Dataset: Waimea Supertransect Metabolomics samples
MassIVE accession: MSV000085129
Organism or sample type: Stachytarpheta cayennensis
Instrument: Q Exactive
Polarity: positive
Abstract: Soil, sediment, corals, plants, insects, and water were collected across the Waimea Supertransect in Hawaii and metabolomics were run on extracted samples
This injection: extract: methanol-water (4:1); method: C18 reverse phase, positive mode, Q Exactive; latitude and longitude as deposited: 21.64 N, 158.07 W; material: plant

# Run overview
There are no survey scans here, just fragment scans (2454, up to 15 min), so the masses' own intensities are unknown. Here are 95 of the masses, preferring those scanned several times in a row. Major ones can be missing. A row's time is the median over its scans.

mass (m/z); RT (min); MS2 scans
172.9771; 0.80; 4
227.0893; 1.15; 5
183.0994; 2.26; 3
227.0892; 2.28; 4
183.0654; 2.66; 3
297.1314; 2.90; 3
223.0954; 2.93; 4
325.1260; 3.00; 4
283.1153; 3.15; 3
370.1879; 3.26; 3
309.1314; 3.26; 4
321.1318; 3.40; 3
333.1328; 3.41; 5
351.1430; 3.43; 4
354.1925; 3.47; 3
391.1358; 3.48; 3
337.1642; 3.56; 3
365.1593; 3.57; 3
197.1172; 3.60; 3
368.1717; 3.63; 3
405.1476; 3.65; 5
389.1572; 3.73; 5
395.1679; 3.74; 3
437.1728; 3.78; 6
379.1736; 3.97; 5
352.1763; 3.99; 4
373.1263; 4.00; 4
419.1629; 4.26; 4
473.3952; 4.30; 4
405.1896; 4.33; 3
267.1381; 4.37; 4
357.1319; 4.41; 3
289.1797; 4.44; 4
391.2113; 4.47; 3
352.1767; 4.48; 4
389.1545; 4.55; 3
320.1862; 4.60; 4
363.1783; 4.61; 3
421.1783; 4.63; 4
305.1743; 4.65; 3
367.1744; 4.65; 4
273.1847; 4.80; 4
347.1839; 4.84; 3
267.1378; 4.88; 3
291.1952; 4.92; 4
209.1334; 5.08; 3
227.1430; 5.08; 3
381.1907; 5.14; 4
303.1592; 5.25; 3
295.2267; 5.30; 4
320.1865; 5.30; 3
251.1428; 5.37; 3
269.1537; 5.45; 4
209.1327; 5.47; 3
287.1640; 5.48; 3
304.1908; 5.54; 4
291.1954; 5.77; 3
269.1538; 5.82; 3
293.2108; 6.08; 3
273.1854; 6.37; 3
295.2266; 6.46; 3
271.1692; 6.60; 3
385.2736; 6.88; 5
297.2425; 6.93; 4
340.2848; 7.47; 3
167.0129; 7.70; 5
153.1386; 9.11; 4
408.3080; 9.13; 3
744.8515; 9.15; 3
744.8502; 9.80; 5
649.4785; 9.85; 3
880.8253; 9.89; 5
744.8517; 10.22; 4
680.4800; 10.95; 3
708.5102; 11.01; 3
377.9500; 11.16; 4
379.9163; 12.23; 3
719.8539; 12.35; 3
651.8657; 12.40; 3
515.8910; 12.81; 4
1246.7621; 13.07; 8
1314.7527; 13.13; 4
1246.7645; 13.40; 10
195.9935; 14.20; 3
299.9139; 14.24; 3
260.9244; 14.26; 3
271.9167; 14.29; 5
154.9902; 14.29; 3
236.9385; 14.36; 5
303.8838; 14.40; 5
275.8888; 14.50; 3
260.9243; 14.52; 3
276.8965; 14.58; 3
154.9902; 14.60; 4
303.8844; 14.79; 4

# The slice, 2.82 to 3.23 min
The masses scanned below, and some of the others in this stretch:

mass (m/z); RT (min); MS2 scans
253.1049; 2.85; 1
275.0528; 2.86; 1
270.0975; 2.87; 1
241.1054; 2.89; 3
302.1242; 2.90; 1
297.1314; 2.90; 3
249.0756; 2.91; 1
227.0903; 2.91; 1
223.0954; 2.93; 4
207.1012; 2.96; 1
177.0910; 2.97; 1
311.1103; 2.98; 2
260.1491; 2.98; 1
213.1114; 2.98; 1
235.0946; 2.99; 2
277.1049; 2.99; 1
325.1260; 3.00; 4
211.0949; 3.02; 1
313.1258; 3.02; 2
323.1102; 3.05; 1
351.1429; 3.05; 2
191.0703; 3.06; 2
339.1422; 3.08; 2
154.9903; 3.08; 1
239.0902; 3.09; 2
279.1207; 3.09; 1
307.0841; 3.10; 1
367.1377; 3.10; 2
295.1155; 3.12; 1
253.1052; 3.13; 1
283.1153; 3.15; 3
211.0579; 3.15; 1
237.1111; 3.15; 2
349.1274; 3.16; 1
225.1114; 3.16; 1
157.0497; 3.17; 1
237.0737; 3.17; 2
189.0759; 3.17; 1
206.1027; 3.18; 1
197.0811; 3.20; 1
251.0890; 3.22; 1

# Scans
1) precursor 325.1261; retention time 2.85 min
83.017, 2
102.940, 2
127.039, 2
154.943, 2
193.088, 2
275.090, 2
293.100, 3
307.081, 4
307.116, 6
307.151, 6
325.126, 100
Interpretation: Best ion formula, uncertain: C14H22NaO7+. This scan alone may not settle the call.

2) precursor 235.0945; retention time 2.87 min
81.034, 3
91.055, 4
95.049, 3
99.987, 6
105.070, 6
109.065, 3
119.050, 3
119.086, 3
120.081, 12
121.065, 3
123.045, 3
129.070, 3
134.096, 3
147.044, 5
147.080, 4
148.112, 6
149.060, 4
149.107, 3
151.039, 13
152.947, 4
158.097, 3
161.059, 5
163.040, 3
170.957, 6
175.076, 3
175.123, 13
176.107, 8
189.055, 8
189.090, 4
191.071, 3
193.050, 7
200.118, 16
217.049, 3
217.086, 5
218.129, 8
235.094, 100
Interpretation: Neutral losses: CH2O2 to 189.090. Small ions: 158.097 C11H12N+, 123.045 C7H7O2+, 121.065 C8H9O+, 119.086 C9H11+, 109.065 C7H9O+, 105.070 C8H9+, 95.049 C6H7O+, 91.055 C7H7+, 81.034 C5H5O+. No confident formula. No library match.

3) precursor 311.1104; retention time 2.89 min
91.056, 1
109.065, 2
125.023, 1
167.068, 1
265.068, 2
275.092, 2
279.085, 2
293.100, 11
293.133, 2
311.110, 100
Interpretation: Best ion formula, uncertain: C13H20NaO7+.
Fragment ions:
  m/z 311.110 C13H20NaO7+ (precursor)
  m/z 293.100 C13H18NaO6+ (loss of H2O)
  m/z 279.085 C12H16NaO6+ (loss of CH4O)
  m/z 265.068 C11H14NaO6+ (loss of C2H6O)
  m/z 167.068 C7H12NaO3+
  m/z 125.023 C6H5O3+
  m/z 109.065 C7H9O+

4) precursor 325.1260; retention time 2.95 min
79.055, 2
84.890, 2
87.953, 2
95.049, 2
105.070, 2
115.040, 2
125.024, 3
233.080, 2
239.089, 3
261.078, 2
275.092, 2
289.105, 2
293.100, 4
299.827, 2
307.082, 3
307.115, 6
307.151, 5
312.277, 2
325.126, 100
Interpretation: Best ion formula, uncertain: C14H22NaO7+.
Fragment ions:
  m/z 325.126 C14H22NaO7+ (precursor)
  m/z 307.115 C14H20NaO6+ (loss of H2O)
  m/z 293.100 C13H18NaO6+ (loss of CH4O)
  m/z 239.089 C10H16NaO5+ (loss of C4H6O2)
  m/z 233.080 C13H13O4+
  m/z 125.024 C6H5O3+
  m/z 115.040 C5H7O3+
  m/z 105.070 C8H9+
  m/z 95.049 C6H7O+
  m/z 79.055 C6H7+

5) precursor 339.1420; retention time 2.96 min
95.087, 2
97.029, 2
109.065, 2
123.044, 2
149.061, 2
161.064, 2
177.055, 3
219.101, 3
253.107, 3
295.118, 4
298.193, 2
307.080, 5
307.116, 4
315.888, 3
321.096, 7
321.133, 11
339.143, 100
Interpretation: Neutral losses: H2O to 321.133, CH4O to 307.116. Small ions: 123.044 C7H7O2+, 109.065 C7H9O+, 97.029 C5H5O2+. No confident formula. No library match.

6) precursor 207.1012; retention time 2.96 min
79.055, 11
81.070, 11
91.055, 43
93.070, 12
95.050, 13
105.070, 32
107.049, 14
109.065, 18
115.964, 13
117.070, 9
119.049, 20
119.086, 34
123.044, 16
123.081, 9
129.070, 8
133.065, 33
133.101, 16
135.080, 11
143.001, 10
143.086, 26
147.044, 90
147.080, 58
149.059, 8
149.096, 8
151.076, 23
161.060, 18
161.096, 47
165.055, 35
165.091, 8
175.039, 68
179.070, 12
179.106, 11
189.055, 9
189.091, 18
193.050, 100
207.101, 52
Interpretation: The ion is C12H15O3+.
Fragment ions:
  m/z 207.101 C12H15O3+ (precursor)
  m/z 189.091 C12H13O2+ (loss of H2O)
  m/z 179.106 C11H15O2+ (loss of CO)
  m/z 179.070 C10H11O3+ (loss of C2H4)
  m/z 165.091 C10H13O2+ (loss of C2H2O)
  m/z 165.055 C9H9O3+ (loss of C3H6)
  m/z 161.096 C11H13O+ (loss of CH2O2)
  m/z 161.060 C10H9O2+ (loss of C2H6O)
  m/z 151.076 C9H11O2+ (loss of C3H4O)
  m/z 149.096 C10H13O+ (loss of C2H2O2)
  m/z 147.080 C10H11O+ (loss of C2H4O2)
  m/z 147.044 C9H7O2+ (loss of C3H8O)
  m/z 143.086 C11H11+ (loss of CH2O2 + H2O)
  m/z 135.080 C9H11O+ (loss of C3H4O2)
  m/z 133.101 C10H13+ (loss of C2H2O3)
  m/z 133.065 C9H9O+ (loss of C3H6O2)
  m/z 129.070 C10H9+ (loss of C2H6O3)
  m/z 123.081 C8H11O+ (loss of C4H4O2)
  m/z 123.044 C7H7O2+ (loss of C5H8O)
  m/z 119.086 C9H11+ (loss of C3H4O3)
  m/z 119.049 C8H7O+ (loss of C4H8O2)
  m/z 117.070 C9H9+ (loss of C3H6O3)
  m/z 109.065 C7H9O+ (loss of C5H6O2)
  m/z 107.049 C7H7O+
  m/z 105.070 C8H9+
  m/z 95.050 C6H7O+
  m/z 93.070 C7H9+
  m/z 91.055 C7H7+
  m/z 81.070 C6H9+
  m/z 79.055 C6H7+

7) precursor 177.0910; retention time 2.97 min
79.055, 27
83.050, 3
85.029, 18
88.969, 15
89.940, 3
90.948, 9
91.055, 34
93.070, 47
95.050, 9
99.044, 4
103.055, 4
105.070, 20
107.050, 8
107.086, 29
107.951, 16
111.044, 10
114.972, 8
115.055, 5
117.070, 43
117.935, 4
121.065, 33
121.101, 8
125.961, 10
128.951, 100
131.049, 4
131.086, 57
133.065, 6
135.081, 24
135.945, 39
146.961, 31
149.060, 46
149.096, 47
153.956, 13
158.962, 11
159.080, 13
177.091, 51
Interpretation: The ion is C11H13O2+.
Fragment ions:
  m/z 177.091 C11H13O2+ (precursor)
  m/z 159.080 C11H11O+ (loss of H2O)
  m/z 149.096 C10H13O+ (loss of CO)
  m/z 149.060 C9H9O2+ (loss of C2H4)
  m/z 135.081 C9H11O+ (loss of C2H2O)
  m/z 133.065 C9H9O+ (loss of C2H4O)
  m/z 131.086 C10H11+ (loss of CH2O2)
  m/z 121.101 C9H13+ (loss of C2O2)
  m/z 121.065 C8H9O+ (loss of C3H4O)
  m/z 117.070 C9H9+ (loss of C2H4O2)
  m/z 115.055 C9H7+ (loss of C2H6O2)
  m/z 111.044 C6H7O2+ (loss of C5H6)
  m/z 107.086 C8H11+ (loss of C3H2O2)
  m/z 107.050 C7H7O+ (loss of C4H6O)
  m/z 105.070 C8H9+ (loss of C3H4O2)
  m/z 103.055 C8H7+ (loss of C3H6O2)
  m/z 99.044 C5H7O2+ (loss of C6H6)
  m/z 95.050 C6H7O+ (loss of C5H6O)
  m/z 93.070 C7H9+ (loss of C4H4O2)
  m/z 91.055 C7H7+ (loss of C4H6O2)
  m/z 85.029 C4H5O2+ (loss of C7H8)
  m/z 79.055 C6H7+ (loss of C5H6O2)

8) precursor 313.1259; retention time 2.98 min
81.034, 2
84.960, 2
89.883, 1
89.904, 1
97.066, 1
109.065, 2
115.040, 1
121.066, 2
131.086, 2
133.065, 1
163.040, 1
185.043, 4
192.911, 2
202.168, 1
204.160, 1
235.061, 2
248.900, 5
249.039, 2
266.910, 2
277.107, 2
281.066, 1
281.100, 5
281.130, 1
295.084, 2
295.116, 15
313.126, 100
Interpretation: Ion C13H22NaO7+, likely [M+Na]+ of C13H22O7; structure open.
Fragment ions:
  m/z 313.126 C13H22NaO7+ (precursor)
  m/z 295.116 C13H20NaO6+ (loss of H2O)
  m/z 281.100 C12H18NaO6+ (loss of CH4O)
  m/z 185.043 C6H10NaO5+
  m/z 163.040 C9H7O3+
  m/z 133.065 C9H9O+
  m/z 131.086 C10H11+
  m/z 121.066 C8H9O+
  m/z 115.040 C5H7O3+
  m/z 109.065 C7H9O+
  m/z 97.066 C6H9O+
  m/z 81.034 C5H5O+

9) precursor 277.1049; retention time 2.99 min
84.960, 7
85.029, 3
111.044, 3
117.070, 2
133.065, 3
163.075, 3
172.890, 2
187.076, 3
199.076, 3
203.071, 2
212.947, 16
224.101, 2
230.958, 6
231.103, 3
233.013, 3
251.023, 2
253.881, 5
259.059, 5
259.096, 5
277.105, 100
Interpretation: The ion is C13H18NaO5+. This ion alone may not settle the call.

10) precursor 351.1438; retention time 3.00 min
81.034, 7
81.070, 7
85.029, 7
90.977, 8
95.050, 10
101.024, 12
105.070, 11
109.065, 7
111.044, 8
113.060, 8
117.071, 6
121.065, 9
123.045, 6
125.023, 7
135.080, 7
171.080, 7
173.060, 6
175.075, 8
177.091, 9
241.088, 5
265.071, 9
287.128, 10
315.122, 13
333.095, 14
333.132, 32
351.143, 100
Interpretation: Best ion formula, uncertain: C18H23O7+.
Fragment ions:
  m/z 351.143 C18H23O7+ (precursor)
  m/z 287.128 C17H19O4+ (loss of CH2O2 + H2O)
  m/z 265.071 C13H13O6+ (loss of C5H10O)
  m/z 177.091 C11H13O2+
  m/z 175.075 C11H11O2+
  m/z 173.060 C11H9O2+
  m/z 171.080 C12H11O+
  m/z 135.080 C9H11O+
  m/z 125.023 C6H5O3+
  m/z 123.045 C7H7O2+
  m/z 121.065 C8H9O+
  m/z 117.071 C9H9+
  m/z 113.060 C6H9O2+
  m/z 111.044 C6H7O2+
  m/z 109.065 C7H9O+
  m/z 105.070 C8H9+
  m/z 101.024 C4H5O3+
  m/z 95.050 C6H7O+
  m/z 85.029 C4H5O2+
  m/z 81.070 C6H9+
  m/z 81.034 C5H5O+

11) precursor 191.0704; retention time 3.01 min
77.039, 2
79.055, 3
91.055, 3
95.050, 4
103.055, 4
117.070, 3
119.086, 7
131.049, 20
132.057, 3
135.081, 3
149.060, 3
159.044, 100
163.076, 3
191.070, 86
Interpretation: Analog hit: Sinapyl alcohol | COc1cc(C=CCO)cc(OC)c1O | [M+H-H2O]+ | delta -2.0157 | -H2. (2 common, 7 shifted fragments) Ion formula C11H11O3+. Treat the relationship as a lead only.
Fragment ions:
  m/z 191.070 C11H11O3+ (precursor)
  m/z 163.076 C10H11O2+ (loss of CO)
  m/z 159.044 C10H7O2+ (loss of CH4O)
  m/z 149.060 C9H9O2+ (loss of C2H2O)
  m/z 135.081 C9H11O+ (loss of C2O2)
  m/z 131.049 C9H7O+ (loss of C2H4O2)
  m/z 119.086 C9H11+ (loss of C2O3)
  m/z 117.070 C9H9+ (loss of C2H2O3)
  m/z 103.055 C8H7+ (loss of C3H4O3)
  m/z 95.050 C6H7O+ (loss of C5H4O2)
  m/z 91.055 C7H7+
  m/z 79.055 C6H7+
  m/z 77.039 C6H5+

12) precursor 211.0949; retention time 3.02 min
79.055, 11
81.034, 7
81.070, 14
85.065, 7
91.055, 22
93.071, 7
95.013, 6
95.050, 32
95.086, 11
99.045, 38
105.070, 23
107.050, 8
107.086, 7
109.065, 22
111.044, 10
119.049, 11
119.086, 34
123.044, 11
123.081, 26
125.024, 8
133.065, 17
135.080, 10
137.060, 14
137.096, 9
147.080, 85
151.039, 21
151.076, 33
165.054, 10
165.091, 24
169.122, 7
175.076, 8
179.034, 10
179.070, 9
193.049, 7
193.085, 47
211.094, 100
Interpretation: Best ion formula, uncertain: C9H16NaO4+. The call may need more than this one scan.
Fragment ions:
  m/z 211.094 C9H16NaO4+ (precursor)
  m/z 151.076 C9H11O2+
  m/z 137.096 C9H13O+
  m/z 137.060 C8H9O2+
  m/z 135.080 C9H11O+
  m/z 133.065 C9H9O+
  m/z 123.081 C8H11O+
  m/z 123.044 C7H7O2+
  m/z 119.086 C9H11+
  m/z 119.049 C8H7O+
  m/z 111.044 C6H7O2+
  m/z 109.065 C7H9O+
  m/z 107.086 C8H11+
  m/z 107.050 C7H7O+
  m/z 105.070 C8H9+
  m/z 99.045 C5H7O2+
  m/z 95.086 C7H11+
  m/z 95.050 C6H7O+
  m/z 95.013 C5H3O2+
  m/z 93.071 C7H9+
  m/z 91.055 C7H7+
  m/z 85.065 C5H9O+
  m/z 81.070 C6H9+
  m/z 81.034 C5H5O+
  m/z 79.055 C6H7+
Structure candidates for C9H16O4 [M+Na]+, most likely first:
  Azelaic acid, O=C(O)CCCCCCCC(=O)O 0.19
  Eucommiol, OCCC1C(CO)=C(CO)CC1O 0.03
  not listed 0.78

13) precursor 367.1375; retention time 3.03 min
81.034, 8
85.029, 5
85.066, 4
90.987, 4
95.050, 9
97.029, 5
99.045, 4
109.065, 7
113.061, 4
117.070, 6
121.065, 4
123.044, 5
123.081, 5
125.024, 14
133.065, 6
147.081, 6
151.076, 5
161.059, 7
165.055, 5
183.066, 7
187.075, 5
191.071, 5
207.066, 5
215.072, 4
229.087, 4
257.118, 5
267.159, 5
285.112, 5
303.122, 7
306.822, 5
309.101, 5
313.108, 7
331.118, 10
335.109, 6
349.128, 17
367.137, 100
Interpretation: Neutral losses: H2O to 349.128, 2 H2O to 331.118, CH2O2 + H2O to 303.122, C6H12O6 to 187.075. Formula candidates: C18H23O8+, score 0.84; C12H24N4O7P+, score 0.12. If right, neutral C18H22O8, [M+H]+. If C18H23O8+: fragments: 349.128 C18H21O7+, 331.118 C18H19O6+, 313.108 C18H17O5+, 285.112 C17H17O4+, 267.159 C15H23O4+, 257.118 C16H17O3+, 229.087 C14H13O3+, 207.066 C11H11O4+, 191.071 C11H11O3+, 187.075 C12H11O2+, 183.066 C9H11O4+, 165.055 C9H9O3+, 151.076 C9H11O2+, 147.081 C10H11O+, 133.065 C9H9O+, 125.024 C6H5O3+, 123.081 C8H11O+, 123.044 C7H7O2+, 121.065 C8H9O+, 117.070 C9H9+, 113.061 C6H9O2+, 109.065 C7H9O+, 99.045 C5H7O2+, 97.029 C5H5O2+, 95.050 C6H7O+, 85.066 C5H9O+, 85.029 C4H5O2+, 81.034 C5H5O+. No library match.

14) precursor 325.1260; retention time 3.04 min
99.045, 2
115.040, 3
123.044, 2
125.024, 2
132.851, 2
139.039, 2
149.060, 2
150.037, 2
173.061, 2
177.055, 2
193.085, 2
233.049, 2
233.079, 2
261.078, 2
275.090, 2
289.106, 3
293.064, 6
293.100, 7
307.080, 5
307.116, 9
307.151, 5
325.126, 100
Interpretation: Best ion formula, uncertain: C14H22NaO7+.
Fragment ions:
  m/z 325.126 C14H22NaO7+ (precursor)
  m/z 307.116 C14H20NaO6+ (loss of H2O)
  m/z 293.100 C13H18NaO6+ (loss of CH4O)
  m/z 233.079 C11H14NaO4+ (loss of C3H8O3)
  m/z 193.085 C9H14NaO3+
  m/z 177.055 C10H9O3+
  m/z 173.061 C11H9O2+
  m/z 149.060 C9H9O2+
  m/z 139.039 C7H7O3+
  m/z 125.024 C6H5O3+
  m/z 123.044 C7H7O2+
  m/z 115.040 C5H7O3+
  m/z 99.045 C5H7O2+

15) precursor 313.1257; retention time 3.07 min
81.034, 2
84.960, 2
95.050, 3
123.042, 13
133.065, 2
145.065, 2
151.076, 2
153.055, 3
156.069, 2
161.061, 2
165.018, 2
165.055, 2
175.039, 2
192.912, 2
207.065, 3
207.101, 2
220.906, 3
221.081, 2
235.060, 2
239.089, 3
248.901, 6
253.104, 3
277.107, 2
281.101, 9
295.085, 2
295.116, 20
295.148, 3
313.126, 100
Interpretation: Best ion formula, uncertain: C13H22NaO7+.
Fragment ions:
  m/z 313.126 C13H22NaO7+ (precursor)
  m/z 295.116 C13H20NaO6+ (loss of H2O)
  m/z 281.101 C12H18NaO6+ (loss of CH4O)
  m/z 253.104 C11H18NaO5+ (loss of C2H4O2)
  m/z 239.089 C10H16NaO5+ (loss of C3H6O2)
  m/z 221.081 C12H13O4+
  m/z 207.065 C11H11O4+
  m/z 175.039 C10H7O3+
  m/z 165.055 C9H9O3+
  m/z 165.018 C8H5O4+
  m/z 161.061 C10H9O2+
  m/z 153.055 C8H9O3+
  m/z 151.076 C9H11O2+
  m/z 145.065 C10H9O+
  m/z 133.065 C9H9O+
  m/z 123.042 C5H8NaO2+
  m/z 95.050 C6H7O+
  m/z 81.034 C5H5O+

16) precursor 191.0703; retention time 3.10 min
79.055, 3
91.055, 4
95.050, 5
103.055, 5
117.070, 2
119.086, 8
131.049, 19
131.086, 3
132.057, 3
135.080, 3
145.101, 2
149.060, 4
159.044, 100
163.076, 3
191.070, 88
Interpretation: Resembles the [M+H-H2O]+ spectrum of Sinapyl alcohol (COc1cc(C=CCO)cc(OC)c1O, m/z 193.0859); the precursor differs by -H2. (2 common, 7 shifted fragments) That gives C11H11O3+. Treat the relationship as a lead only.
Fragment ions:
  m/z 191.070 C11H11O3+ (precursor)
  m/z 163.076 C10H11O2+ (loss of CO)
  m/z 159.044 C10H7O2+ (loss of CH4O)
  m/z 149.060 C9H9O2+ (loss of C2H2O)
  m/z 135.080 C9H11O+ (loss of C2O2)
  m/z 131.049 C9H7O+ (loss of C2H4O2)
  m/z 119.086 C9H11+ (loss of C2O3)
  m/z 117.070 C9H9+ (loss of C2H2O3)
  m/z 103.055 C8H7+ (loss of C3H4O3)
  m/z 95.050 C6H7O+ (loss of C5H4O2)
  m/z 91.055 C7H7+
  m/z 79.055 C6H7+

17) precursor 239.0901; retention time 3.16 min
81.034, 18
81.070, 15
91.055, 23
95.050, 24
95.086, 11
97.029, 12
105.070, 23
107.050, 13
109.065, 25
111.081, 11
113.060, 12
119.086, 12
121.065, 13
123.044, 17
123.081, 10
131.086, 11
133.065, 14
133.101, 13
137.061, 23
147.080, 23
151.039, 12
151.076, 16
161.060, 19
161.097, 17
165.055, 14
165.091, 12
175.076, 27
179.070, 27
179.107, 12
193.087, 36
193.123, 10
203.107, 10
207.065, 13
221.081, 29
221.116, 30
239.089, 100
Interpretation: Neutral losses: H2O to 221.081, CH4O to 207.065, C2H4O2 to 179.070, C2H2O3 to 165.091. Small ions: 133.101 C10H13+, 131.086 C10H11+, 123.081 C8H11O+, 123.044 C7H7O2+, 121.065 C8H9O+, 119.086 C9H11+, 113.060 C6H9O2+, 111.081 C7H11O+, 109.065 C7H9O+, 107.050 C7H7O+, 105.070 C8H9+, 97.029 C5H5O2+, 95.086 C7H11+, 95.050 C6H7O+, 91.055 C7H7+, 81.070 C6H9+, 81.034 C5H5O+. No confident formula. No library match.

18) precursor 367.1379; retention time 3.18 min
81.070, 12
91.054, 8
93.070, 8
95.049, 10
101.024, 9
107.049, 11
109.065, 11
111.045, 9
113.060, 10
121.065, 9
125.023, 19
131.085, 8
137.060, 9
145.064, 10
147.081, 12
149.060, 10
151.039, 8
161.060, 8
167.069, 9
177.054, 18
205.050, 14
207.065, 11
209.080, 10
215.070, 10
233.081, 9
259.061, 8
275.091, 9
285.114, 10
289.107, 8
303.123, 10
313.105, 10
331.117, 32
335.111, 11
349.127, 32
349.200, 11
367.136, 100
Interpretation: Neutral losses: H2O to 349.127, CH4O to 335.111, 2 H2O to 331.117, CH2O2 + H2O to 303.123. Small ions: 131.085 C10H11+, 125.023 C6H5O3+, 121.065 C8H9O+, 113.060 C6H9O2+, 111.045 C6H7O2+, 109.065 C7H9O+, 107.049 C7H7O+, 101.024 C4H5O3+, 95.049 C6H7O+, 93.070 C7H9+, 91.054 C7H7+, 81.070 C6H9+. Formula candidates: C12H24N4O7P+, score 0.08. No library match.

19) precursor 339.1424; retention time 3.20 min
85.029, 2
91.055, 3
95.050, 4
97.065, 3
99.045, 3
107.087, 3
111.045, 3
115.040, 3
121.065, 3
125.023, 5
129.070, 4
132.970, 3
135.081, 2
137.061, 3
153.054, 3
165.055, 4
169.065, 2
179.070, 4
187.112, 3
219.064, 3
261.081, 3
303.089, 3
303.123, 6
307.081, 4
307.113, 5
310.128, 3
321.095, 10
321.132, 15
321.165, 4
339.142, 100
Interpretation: Neutral losses: H2O to 321.132, 2 H2O to 303.123. Small ions: 137.061 C8H9O2+, 129.070 C10H9+, 121.065 C8H9O+, 115.040 C5H7O3+, 111.045 C6H7O2+, 107.087 C8H11+, 99.045 C5H7O2+, 97.065 C6H9O+, 95.050 C6H7O+, 91.055 C7H7+, 85.029 C4H5O2+. No confident formula. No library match.

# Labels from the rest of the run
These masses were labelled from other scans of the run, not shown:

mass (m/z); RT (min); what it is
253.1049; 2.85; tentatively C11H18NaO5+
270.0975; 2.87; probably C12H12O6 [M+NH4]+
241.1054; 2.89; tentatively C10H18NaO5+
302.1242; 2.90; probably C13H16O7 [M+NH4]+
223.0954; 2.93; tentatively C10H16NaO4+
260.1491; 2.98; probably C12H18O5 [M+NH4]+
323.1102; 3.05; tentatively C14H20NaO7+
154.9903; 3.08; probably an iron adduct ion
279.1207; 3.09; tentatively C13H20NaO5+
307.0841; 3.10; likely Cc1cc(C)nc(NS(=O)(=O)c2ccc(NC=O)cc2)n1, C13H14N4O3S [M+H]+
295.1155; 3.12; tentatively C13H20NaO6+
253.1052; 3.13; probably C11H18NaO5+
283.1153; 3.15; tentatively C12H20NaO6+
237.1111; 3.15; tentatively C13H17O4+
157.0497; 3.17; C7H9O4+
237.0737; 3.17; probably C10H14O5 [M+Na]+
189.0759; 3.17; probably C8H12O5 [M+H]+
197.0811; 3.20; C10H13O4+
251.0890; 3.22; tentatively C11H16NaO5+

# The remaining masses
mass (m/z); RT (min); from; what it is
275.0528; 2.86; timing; probably [M+Na]+ of the molecule that gives 270.0975 (C12H12O6)
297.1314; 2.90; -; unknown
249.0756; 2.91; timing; probably [M+H-2H2O]+ of the molecule that gives 302.1242 (C13H16O7)
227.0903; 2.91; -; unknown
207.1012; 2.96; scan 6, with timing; probably [M+H-2H2O]+ of the molecule that gives 260.1491 (C12H18O5)
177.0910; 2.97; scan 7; C11H13O2+
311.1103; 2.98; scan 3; tentatively C13H20NaO7+
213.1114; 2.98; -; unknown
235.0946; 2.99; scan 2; unknown
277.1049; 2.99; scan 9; probably C13H18NaO5+
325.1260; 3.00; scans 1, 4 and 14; tentatively C14H22NaO7+
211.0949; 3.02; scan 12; tentatively C9H16NaO4+
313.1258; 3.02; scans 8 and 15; probably C13H22O7 [M+Na]+
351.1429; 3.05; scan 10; tentatively C18H23O7+
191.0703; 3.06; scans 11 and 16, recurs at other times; C11H11O3+ (perhaps background, or a peak's tail)
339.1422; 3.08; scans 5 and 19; unknown
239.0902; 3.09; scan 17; unknown
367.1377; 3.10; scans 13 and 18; unknown
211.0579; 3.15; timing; probably [M+Na]+ of the molecule that gives 189.0759 (C8H12O5)
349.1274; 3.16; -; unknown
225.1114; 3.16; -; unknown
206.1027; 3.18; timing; probably [M+NH4]+ of the molecule that gives 189.0759 (C8H12O5)

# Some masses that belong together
- At 2.87 min, 2 masses probably come from one molecule, C12H12O6: 270.0975 [M+NH4]+ and 275.0528 [M+Na]+.
- At 2.90 min, 2 masses probably come from one molecule, C13H16O7: 302.1242 [M+NH4]+ and 249.0756 [M+H-2H2O]+.
- At 2.98 min, 2 masses probably come from one molecule, C12H18O5: 260.1491 [M+NH4]+ and 207.1012 [M+H-2H2O]+.
- At 3.17 min, 3 masses probably come from one molecule, C8H12O5: 189.0759 [M+H]+, 211.0579 [M+Na]+ and 206.1027 [M+NH4]+.